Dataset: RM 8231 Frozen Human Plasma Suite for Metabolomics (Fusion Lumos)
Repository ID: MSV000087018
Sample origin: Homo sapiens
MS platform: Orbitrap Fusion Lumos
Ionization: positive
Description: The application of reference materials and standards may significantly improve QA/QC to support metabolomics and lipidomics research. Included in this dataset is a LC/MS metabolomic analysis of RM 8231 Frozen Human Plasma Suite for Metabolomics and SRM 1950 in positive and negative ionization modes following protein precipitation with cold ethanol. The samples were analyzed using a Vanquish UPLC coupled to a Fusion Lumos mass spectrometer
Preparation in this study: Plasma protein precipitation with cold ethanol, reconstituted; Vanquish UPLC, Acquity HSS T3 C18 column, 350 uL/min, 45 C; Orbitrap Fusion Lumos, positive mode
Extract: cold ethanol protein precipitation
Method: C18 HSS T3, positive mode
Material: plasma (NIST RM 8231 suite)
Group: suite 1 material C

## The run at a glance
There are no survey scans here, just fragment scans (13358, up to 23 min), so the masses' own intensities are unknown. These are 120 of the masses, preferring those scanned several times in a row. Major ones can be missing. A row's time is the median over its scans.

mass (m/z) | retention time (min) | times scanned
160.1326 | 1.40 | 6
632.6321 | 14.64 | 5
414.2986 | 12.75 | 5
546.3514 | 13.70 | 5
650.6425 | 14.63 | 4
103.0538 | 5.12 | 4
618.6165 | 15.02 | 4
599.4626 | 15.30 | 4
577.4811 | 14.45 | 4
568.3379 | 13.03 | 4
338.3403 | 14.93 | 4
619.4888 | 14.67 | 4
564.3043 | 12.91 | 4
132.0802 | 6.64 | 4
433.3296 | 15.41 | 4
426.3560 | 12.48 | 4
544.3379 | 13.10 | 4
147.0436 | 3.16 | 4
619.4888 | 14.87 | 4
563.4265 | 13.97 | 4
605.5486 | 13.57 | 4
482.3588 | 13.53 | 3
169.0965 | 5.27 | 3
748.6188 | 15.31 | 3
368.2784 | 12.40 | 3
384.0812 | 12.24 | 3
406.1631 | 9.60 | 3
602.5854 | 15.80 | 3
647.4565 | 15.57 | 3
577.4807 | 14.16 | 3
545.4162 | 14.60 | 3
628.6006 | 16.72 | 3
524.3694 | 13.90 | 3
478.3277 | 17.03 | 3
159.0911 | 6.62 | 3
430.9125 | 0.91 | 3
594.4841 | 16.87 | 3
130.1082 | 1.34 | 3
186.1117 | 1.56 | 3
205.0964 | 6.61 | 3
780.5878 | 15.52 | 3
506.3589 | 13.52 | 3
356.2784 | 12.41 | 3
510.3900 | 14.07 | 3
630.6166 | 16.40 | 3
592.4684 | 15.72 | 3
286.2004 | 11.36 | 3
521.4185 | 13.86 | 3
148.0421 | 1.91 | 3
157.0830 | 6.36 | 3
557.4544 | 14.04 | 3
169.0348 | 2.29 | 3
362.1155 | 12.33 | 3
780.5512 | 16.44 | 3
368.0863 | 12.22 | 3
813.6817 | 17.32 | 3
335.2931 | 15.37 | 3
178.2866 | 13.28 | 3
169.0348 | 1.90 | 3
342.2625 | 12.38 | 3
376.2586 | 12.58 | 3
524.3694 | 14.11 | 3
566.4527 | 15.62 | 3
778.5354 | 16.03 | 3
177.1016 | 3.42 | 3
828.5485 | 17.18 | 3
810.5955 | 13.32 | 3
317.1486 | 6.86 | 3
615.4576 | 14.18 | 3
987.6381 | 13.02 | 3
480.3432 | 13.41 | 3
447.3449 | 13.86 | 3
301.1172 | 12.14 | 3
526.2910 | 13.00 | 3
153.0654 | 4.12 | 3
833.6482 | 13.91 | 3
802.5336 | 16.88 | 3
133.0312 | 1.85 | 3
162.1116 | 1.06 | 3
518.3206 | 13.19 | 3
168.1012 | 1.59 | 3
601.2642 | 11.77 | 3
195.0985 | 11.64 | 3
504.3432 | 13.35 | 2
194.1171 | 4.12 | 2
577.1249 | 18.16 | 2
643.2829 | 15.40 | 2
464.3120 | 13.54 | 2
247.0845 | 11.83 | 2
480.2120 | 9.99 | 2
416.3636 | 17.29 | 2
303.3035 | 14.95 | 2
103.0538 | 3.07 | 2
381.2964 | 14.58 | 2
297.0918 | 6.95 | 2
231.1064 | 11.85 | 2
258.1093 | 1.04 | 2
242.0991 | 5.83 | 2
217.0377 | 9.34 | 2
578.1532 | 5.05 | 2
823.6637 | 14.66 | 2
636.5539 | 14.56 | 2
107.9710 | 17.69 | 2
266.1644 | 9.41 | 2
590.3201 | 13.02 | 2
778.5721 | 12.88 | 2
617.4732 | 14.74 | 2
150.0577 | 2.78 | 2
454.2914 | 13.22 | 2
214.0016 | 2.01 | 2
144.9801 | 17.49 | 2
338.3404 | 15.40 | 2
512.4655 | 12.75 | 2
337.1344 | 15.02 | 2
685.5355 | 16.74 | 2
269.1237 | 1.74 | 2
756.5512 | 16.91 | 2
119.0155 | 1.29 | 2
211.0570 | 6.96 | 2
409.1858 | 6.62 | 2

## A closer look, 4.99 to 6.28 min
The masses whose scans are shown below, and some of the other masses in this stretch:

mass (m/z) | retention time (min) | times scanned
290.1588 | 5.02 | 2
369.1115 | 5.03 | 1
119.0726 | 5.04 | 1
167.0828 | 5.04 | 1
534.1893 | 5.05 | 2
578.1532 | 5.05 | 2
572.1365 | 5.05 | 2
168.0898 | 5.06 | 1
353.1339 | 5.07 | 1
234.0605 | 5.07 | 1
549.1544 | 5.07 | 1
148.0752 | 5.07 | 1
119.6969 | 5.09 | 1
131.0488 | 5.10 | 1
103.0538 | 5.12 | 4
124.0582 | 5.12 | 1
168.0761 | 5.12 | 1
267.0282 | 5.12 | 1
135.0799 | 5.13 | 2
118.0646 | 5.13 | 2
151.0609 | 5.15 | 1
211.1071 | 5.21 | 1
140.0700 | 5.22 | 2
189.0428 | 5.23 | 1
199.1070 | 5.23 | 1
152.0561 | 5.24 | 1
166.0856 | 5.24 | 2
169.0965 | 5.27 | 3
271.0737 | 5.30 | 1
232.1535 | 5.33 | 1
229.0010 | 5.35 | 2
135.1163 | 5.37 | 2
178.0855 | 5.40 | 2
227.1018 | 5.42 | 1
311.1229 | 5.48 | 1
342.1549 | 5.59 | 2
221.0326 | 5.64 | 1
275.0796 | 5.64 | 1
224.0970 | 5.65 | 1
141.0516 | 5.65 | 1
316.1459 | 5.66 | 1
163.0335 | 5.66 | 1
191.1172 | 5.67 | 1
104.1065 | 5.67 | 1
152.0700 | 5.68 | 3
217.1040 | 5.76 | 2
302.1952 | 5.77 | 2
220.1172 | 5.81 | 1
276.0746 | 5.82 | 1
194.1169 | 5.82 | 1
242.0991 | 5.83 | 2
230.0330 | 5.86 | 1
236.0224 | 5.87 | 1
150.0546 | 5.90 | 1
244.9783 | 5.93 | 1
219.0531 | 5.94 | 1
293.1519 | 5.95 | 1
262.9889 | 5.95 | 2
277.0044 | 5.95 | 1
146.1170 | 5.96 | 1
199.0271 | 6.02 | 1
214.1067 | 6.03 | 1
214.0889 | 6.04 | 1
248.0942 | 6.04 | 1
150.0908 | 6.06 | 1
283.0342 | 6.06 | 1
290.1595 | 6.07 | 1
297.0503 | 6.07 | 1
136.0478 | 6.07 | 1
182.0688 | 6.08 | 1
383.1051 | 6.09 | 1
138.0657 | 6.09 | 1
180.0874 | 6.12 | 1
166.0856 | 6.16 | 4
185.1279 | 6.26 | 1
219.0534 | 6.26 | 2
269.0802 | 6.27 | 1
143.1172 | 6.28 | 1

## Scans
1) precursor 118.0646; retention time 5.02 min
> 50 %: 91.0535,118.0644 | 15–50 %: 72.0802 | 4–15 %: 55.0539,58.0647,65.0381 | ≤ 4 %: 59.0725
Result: The ion is C8H8N+. (p = 1.00)

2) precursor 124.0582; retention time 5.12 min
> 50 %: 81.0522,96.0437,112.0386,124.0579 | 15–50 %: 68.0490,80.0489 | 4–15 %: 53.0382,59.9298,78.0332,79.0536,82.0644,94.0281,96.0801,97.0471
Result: The ion is C6H7N2O+. The selected precursor is its M+1 isotope peak.

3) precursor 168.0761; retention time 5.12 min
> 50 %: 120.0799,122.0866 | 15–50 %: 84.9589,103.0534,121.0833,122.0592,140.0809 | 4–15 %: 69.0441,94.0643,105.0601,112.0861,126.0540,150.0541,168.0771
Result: Tentative composition C7H10N3O2+. Some main peaks are unassigned, so the spectrum may be mixed.

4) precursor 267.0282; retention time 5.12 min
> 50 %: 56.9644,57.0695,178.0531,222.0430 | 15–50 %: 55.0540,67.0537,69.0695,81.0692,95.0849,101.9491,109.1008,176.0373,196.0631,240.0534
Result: Reads as calcium adduct ion (CaC9H11N2O5+). (p = 0.52)

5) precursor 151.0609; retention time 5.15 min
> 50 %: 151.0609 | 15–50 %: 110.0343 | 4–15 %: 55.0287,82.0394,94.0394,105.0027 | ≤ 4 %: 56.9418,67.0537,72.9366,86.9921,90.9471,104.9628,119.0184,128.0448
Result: The ion is C6H7N4O+. (p = 1.00)

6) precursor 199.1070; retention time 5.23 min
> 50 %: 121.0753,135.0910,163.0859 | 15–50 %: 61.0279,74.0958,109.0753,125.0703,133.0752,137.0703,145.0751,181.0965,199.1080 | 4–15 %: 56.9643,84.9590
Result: C9H15N2O3+; most likely C9H14N2O3 as [M+H]+. No structure assigned. (p = 0.86).
Possible structures for C9H14N2O3 [M+H]+ (probability): 27% 2-Methyl-3-(2',3',4'-trihydroxybutyl)pyrazine, Cc1nccnc1CC(O)C(O)CO; 12% 4-(6-methylpyrazin-2-yl)butane-1,2,3-triol, Cc1cncc(CC(O)C(O)CO)n1; 61% not listed

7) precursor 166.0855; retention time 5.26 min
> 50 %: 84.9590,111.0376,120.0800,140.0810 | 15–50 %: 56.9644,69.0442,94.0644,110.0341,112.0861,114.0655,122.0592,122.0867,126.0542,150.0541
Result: Fragments: 150.0541 C8H8NO2+, 122.0592 C7H8NO+, 120.0800 C8H10N+, 94.0644 C6H8N+. C9H12NO2+; most likely C9H11NO2 as [M+H]+. No structure assigned. Some main peaks are unassigned, so the spectrum may be mixed.

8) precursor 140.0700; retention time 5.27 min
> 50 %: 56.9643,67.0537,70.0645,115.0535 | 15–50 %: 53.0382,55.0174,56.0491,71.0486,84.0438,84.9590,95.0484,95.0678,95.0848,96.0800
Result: The ion is C7H10NO2+. A better scan would help confirm this. (p = 0.97)

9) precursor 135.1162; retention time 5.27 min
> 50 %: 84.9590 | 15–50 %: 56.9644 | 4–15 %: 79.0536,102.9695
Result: Tentative composition C10H15+. Another ion of the same compound would help confirm this. Some main peaks are unassigned, so the spectrum may be mixed.

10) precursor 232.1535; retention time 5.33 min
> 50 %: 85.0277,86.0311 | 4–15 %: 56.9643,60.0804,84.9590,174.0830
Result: Assigned ions: 85.0277 C4H5O2+, 60.0804 C3H10N+. CAR 4:0, C11H21NO4, [M+H]+; acylcarnitine by its class-specific fragments.

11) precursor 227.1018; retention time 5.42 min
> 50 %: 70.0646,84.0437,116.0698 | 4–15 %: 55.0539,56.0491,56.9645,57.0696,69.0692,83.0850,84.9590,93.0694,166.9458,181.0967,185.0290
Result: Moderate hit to PyroGlu-Pro, O=C1CCC(C(=O)N2CCCC2C(=O)O)N1; C10H14N2O4 as [M+H]+. The formula is firmer than the structure. Class: Organic acids and derivatives / Carboxylic acids and derivatives.

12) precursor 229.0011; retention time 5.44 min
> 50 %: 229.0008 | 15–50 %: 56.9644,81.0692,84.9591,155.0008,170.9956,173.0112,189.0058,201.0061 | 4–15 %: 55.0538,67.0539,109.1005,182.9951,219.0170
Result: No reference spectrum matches. No confident formula. Losses from the precursor: CO to 201.0061, CH2O2 to 182.9951, C2H2O3 to 155.0008.

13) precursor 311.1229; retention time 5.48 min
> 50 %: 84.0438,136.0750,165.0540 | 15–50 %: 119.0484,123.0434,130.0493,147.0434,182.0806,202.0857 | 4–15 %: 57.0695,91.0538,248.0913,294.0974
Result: Putatively Glutamyltyrosine (C14H18N2O6, [M+H]+): NC(CCC(=O)NC(Cc1ccc(O)cc1)C(=O)O)C(=O)O. Compound class: Organic acids and derivatives > Carboxylic acids and derivatives.

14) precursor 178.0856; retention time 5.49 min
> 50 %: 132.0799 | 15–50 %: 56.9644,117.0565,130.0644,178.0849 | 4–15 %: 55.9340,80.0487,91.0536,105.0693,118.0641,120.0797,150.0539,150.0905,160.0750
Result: The ion is C10H12NO2+. (p = 1.00)

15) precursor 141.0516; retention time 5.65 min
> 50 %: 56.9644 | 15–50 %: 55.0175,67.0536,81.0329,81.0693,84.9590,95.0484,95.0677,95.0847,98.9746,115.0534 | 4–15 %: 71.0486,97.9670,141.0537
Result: Assigned product ions: 95.0484 C6H7O+, 81.0329 C5H5O+, 67.0536 C5H7+. Tentative composition C7H9O3+. Some main peaks are unassigned, so the spectrum may be mixed.

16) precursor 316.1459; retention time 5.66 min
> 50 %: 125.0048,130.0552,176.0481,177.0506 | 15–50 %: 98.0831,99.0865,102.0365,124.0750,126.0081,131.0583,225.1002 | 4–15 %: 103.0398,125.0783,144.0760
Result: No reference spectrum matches. No confident formula. By mass alone: 144.0760 C5H10N3O2+, 124.0750 C7H10NO+.

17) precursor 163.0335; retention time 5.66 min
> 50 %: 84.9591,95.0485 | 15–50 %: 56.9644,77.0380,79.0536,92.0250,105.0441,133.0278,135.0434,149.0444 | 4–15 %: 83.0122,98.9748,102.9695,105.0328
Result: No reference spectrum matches. No confident formula. By mass alone: 105.0441 C6H5N2+, 77.0380 C6H5+.

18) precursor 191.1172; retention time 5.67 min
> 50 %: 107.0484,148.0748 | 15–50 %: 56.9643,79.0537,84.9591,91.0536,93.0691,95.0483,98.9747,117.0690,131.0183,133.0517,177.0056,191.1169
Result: Tentative composition C11H15N2O+. (p = 0.83).
Possible structures for C11H14N2O [M+H]+ (probability): 26% Cytisine, O=c1cccc2n1CC1CNCC2C1; 74% not listed

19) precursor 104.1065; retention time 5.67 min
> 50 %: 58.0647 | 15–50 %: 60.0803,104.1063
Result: Tentatively Choline, C[N+](C)(C)CCO or a related isomer (C5H14NO, [M]+). (p = 0.61). Class: Organonitrogen compounds.
Possible structures for C5H14NO [M]+ (probability): 46% Choline, C[N+](C)(C)CCO; 54% not listed

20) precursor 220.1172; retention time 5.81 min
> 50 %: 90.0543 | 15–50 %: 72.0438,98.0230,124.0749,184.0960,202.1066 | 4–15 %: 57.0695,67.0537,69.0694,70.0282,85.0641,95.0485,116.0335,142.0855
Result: Level 2: pantothenic acid | C9H17NO5 | [M+H]+ | O=C(NCCC(=O)O)C(O)C(C)(C)CO. Class: Organic oxygen compounds > Organooxygen compounds.

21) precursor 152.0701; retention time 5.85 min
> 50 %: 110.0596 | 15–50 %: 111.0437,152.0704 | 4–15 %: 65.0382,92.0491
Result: [M+H]+, C8H9NO2, CC(=O)Nc1ccc(O)cc1, Acetaminophen [level 2] The spectrum does not separate it from 2-Acetamidophenol (CC(=O)Nc1ccccc1O). Class: Benzenoids > Phenols.

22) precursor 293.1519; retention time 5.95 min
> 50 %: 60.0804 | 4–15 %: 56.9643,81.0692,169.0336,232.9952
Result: Tentative composition C12H25N2O4S+. Another ion of the same compound would help confirm this. (p = 0.83)

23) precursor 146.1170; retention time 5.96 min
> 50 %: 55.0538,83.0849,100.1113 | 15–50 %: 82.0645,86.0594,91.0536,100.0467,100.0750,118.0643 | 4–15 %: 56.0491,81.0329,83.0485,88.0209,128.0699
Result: The ion is C7H16NO2+. (p = 1.00)

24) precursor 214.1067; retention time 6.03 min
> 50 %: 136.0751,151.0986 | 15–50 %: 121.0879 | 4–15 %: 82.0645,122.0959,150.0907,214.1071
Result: The ion is C10H16NO4+. (p = 0.99)

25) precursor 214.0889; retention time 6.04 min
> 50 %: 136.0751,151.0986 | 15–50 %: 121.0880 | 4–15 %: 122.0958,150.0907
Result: C10H16NO2S+; most likely C10H15NO2S as [M+H]+. No structure assigned. (p = 0.96). Class: Pyridines and derivatives.
Possible structures for C10H15NO2S [M+H]+ (probability): 45% 4-methoxy-3,5-dimethyl-2-(methylsulfinylmethyl)pyridine, COc1c(C)cnc(CS(C)=O)c1C; 55% not listed

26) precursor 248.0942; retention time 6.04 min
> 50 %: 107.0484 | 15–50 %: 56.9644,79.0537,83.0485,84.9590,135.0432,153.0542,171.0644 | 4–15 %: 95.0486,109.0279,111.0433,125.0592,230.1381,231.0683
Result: Tentative composition C10H18NO4S+. (p = 0.77)

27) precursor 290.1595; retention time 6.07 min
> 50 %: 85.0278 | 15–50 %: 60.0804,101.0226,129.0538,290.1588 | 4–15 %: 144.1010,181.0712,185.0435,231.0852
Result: Fragments: 231.0852 C10H15O6+, 144.1010 C7H14NO2+, 129.0538 C6H9O3+, 101.0226 C4H5O3+, 85.0278 C4H5O2+, 60.0804 C3H10N+. CAR 6:1;O2, C13H23NO6, [M+H]+; acylcarnitine by its class-specific fragments.

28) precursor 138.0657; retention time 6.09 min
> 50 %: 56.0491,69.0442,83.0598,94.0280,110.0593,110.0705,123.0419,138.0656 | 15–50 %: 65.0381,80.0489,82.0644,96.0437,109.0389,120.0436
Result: Peaks explained: 110.0705 C5H8N3+, 83.0598 C4H7N2+, 69.0442 C3H5N2+. C6H8N3O+; most likely C6H7N3O as [M+H]+. No structure assigned. (p = 0.93)

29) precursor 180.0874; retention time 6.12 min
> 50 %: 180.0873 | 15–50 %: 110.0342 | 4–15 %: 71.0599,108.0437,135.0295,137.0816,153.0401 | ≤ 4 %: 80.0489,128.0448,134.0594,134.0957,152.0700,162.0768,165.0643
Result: Peaks explained: 137.0816 C6H9N4+, 135.0295 C5H3N4O+, 110.0342 C4H4N3O+, 71.0599 C3H7N2+. C7H10N5O+; most likely C7H9N5O as [M+H]+. No structure assigned. (p = 0.97). Class: Imidazopyrimidines.
Possible structures for C7H9N5O [M+H]+ (probability): 50% CN(C)c1nc2nc[nH]c2c(=O)[nH]1; 50% not listed

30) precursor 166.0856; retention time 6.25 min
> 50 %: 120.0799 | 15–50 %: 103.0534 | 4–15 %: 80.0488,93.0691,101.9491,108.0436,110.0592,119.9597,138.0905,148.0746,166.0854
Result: Formula C9H11NO2, ion [M+H]+. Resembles Phenylalanine (NC(Cc1ccccc1)C(=O)O) but not peak for peak; possibly an isomer. Belongs to Organic acids and derivatives / Carboxylic acids and derivatives.

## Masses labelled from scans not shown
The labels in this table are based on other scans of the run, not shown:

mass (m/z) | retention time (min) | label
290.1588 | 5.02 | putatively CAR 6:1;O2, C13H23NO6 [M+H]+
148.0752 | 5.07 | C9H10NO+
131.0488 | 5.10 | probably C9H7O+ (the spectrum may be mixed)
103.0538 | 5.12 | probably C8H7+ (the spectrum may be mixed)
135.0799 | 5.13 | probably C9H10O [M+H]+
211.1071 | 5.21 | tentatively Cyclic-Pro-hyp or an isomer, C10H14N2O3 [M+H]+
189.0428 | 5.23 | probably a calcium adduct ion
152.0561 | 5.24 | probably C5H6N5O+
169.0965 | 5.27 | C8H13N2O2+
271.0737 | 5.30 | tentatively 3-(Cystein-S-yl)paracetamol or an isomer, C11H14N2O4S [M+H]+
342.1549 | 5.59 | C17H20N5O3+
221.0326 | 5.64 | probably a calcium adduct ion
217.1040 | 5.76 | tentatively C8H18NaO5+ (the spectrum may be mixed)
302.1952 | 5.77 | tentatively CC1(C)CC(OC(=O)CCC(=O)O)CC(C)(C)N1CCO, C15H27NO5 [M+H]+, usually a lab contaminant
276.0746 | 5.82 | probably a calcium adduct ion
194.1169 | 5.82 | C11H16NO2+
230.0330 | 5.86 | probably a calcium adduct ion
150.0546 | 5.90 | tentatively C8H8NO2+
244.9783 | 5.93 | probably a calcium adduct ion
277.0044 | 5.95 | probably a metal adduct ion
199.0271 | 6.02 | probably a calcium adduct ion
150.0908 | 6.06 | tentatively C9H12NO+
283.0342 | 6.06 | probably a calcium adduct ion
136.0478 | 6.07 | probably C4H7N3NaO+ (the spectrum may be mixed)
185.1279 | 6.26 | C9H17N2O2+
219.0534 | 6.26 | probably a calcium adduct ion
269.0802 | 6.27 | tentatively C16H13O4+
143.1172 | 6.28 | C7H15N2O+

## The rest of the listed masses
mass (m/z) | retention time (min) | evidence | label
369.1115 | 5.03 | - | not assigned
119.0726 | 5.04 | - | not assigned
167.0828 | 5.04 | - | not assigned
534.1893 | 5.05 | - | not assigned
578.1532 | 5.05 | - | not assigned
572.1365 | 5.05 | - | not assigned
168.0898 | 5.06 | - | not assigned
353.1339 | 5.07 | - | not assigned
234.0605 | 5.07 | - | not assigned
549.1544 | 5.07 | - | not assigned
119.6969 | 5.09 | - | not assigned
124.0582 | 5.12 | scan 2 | perhaps an isotope peak of C6H7N2O+
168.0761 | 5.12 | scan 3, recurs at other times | tentatively C7H10N3O2+ (the spectrum may be mixed) (perhaps background, or a peak's tail)
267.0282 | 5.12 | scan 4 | probably a calcium adduct ion
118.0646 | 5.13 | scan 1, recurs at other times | C8H8N+ (perhaps background, or a peak's tail)
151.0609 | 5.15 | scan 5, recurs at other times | C6H7N4O+ (perhaps background, or a peak's tail)
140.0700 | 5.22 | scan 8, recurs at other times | probably C7H10NO2+ (perhaps background, or a peak's tail)
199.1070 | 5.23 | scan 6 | probably C9H14N2O3 [M+H]+
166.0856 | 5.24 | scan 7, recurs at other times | probably C9H11NO2 [M+H]+ (the spectrum may be mixed) (perhaps background, or a peak's tail)
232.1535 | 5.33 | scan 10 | CAR 4:0, C11H21NO4 [M+H]+
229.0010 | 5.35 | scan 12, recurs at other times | not assigned (perhaps background, or a peak's tail)
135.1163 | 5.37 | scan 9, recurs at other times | tentatively C10H15+ (the spectrum may be mixed) (perhaps background, or a peak's tail)
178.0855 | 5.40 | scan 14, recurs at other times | C10H12NO2+ (perhaps background, or a peak's tail)
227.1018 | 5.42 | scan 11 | tentatively PyroGlu-Pro or an isomer, C10H14N2O4 [M+H]+
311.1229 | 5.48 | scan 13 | putatively Glutamyltyrosine, C14H18N2O6 [M+H]+
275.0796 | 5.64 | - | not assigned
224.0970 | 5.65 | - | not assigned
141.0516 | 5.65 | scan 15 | tentatively C7H9O3+ (the spectrum may be mixed)
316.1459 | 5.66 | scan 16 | not assigned
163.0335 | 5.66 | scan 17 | not assigned
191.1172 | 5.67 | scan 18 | tentatively C11H15N2O+
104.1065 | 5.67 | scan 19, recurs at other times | tentatively Choline or an isomer, C5H14NO [M]+ (perhaps background, or a peak's tail)
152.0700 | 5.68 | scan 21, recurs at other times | putatively Acetaminophen or an isomer, C8H9NO2 [M+H]+ (perhaps background, or a peak's tail)
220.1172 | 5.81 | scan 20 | putatively pantothenic acid, C9H17NO5 [M+H]+
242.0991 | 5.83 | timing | probably [M+Na]+ of the molecule that gives 220.1172 (putatively pantothenic acid)
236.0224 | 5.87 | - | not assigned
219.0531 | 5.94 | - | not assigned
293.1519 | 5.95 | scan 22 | tentatively C12H25N2O4S+
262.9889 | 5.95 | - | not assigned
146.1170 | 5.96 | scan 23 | C7H16NO2+
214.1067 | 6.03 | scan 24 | C10H16NO4+
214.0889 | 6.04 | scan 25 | probably C10H15NO2S [M+H]+
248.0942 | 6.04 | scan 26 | tentatively C10H18NO4S+
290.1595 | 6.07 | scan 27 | CAR 6:1;O2, C13H23NO6 [M+H]+
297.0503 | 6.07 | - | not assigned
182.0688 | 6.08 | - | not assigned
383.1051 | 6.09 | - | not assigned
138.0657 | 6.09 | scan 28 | probably C6H7N3O [M+H]+
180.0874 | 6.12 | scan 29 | probably C7H9N5O [M+H]+
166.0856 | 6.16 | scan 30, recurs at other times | tentatively Phenylalanine or an isomer, C9H11NO2 [M+H]+ (perhaps background, or a peak's tail)

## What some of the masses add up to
- At 5.81 min, 2 masses probably come from one molecule, putatively pantothenic acid (C9H17NO5): 220.1172 [M+H]+ and 242.0991 [M+Na]+.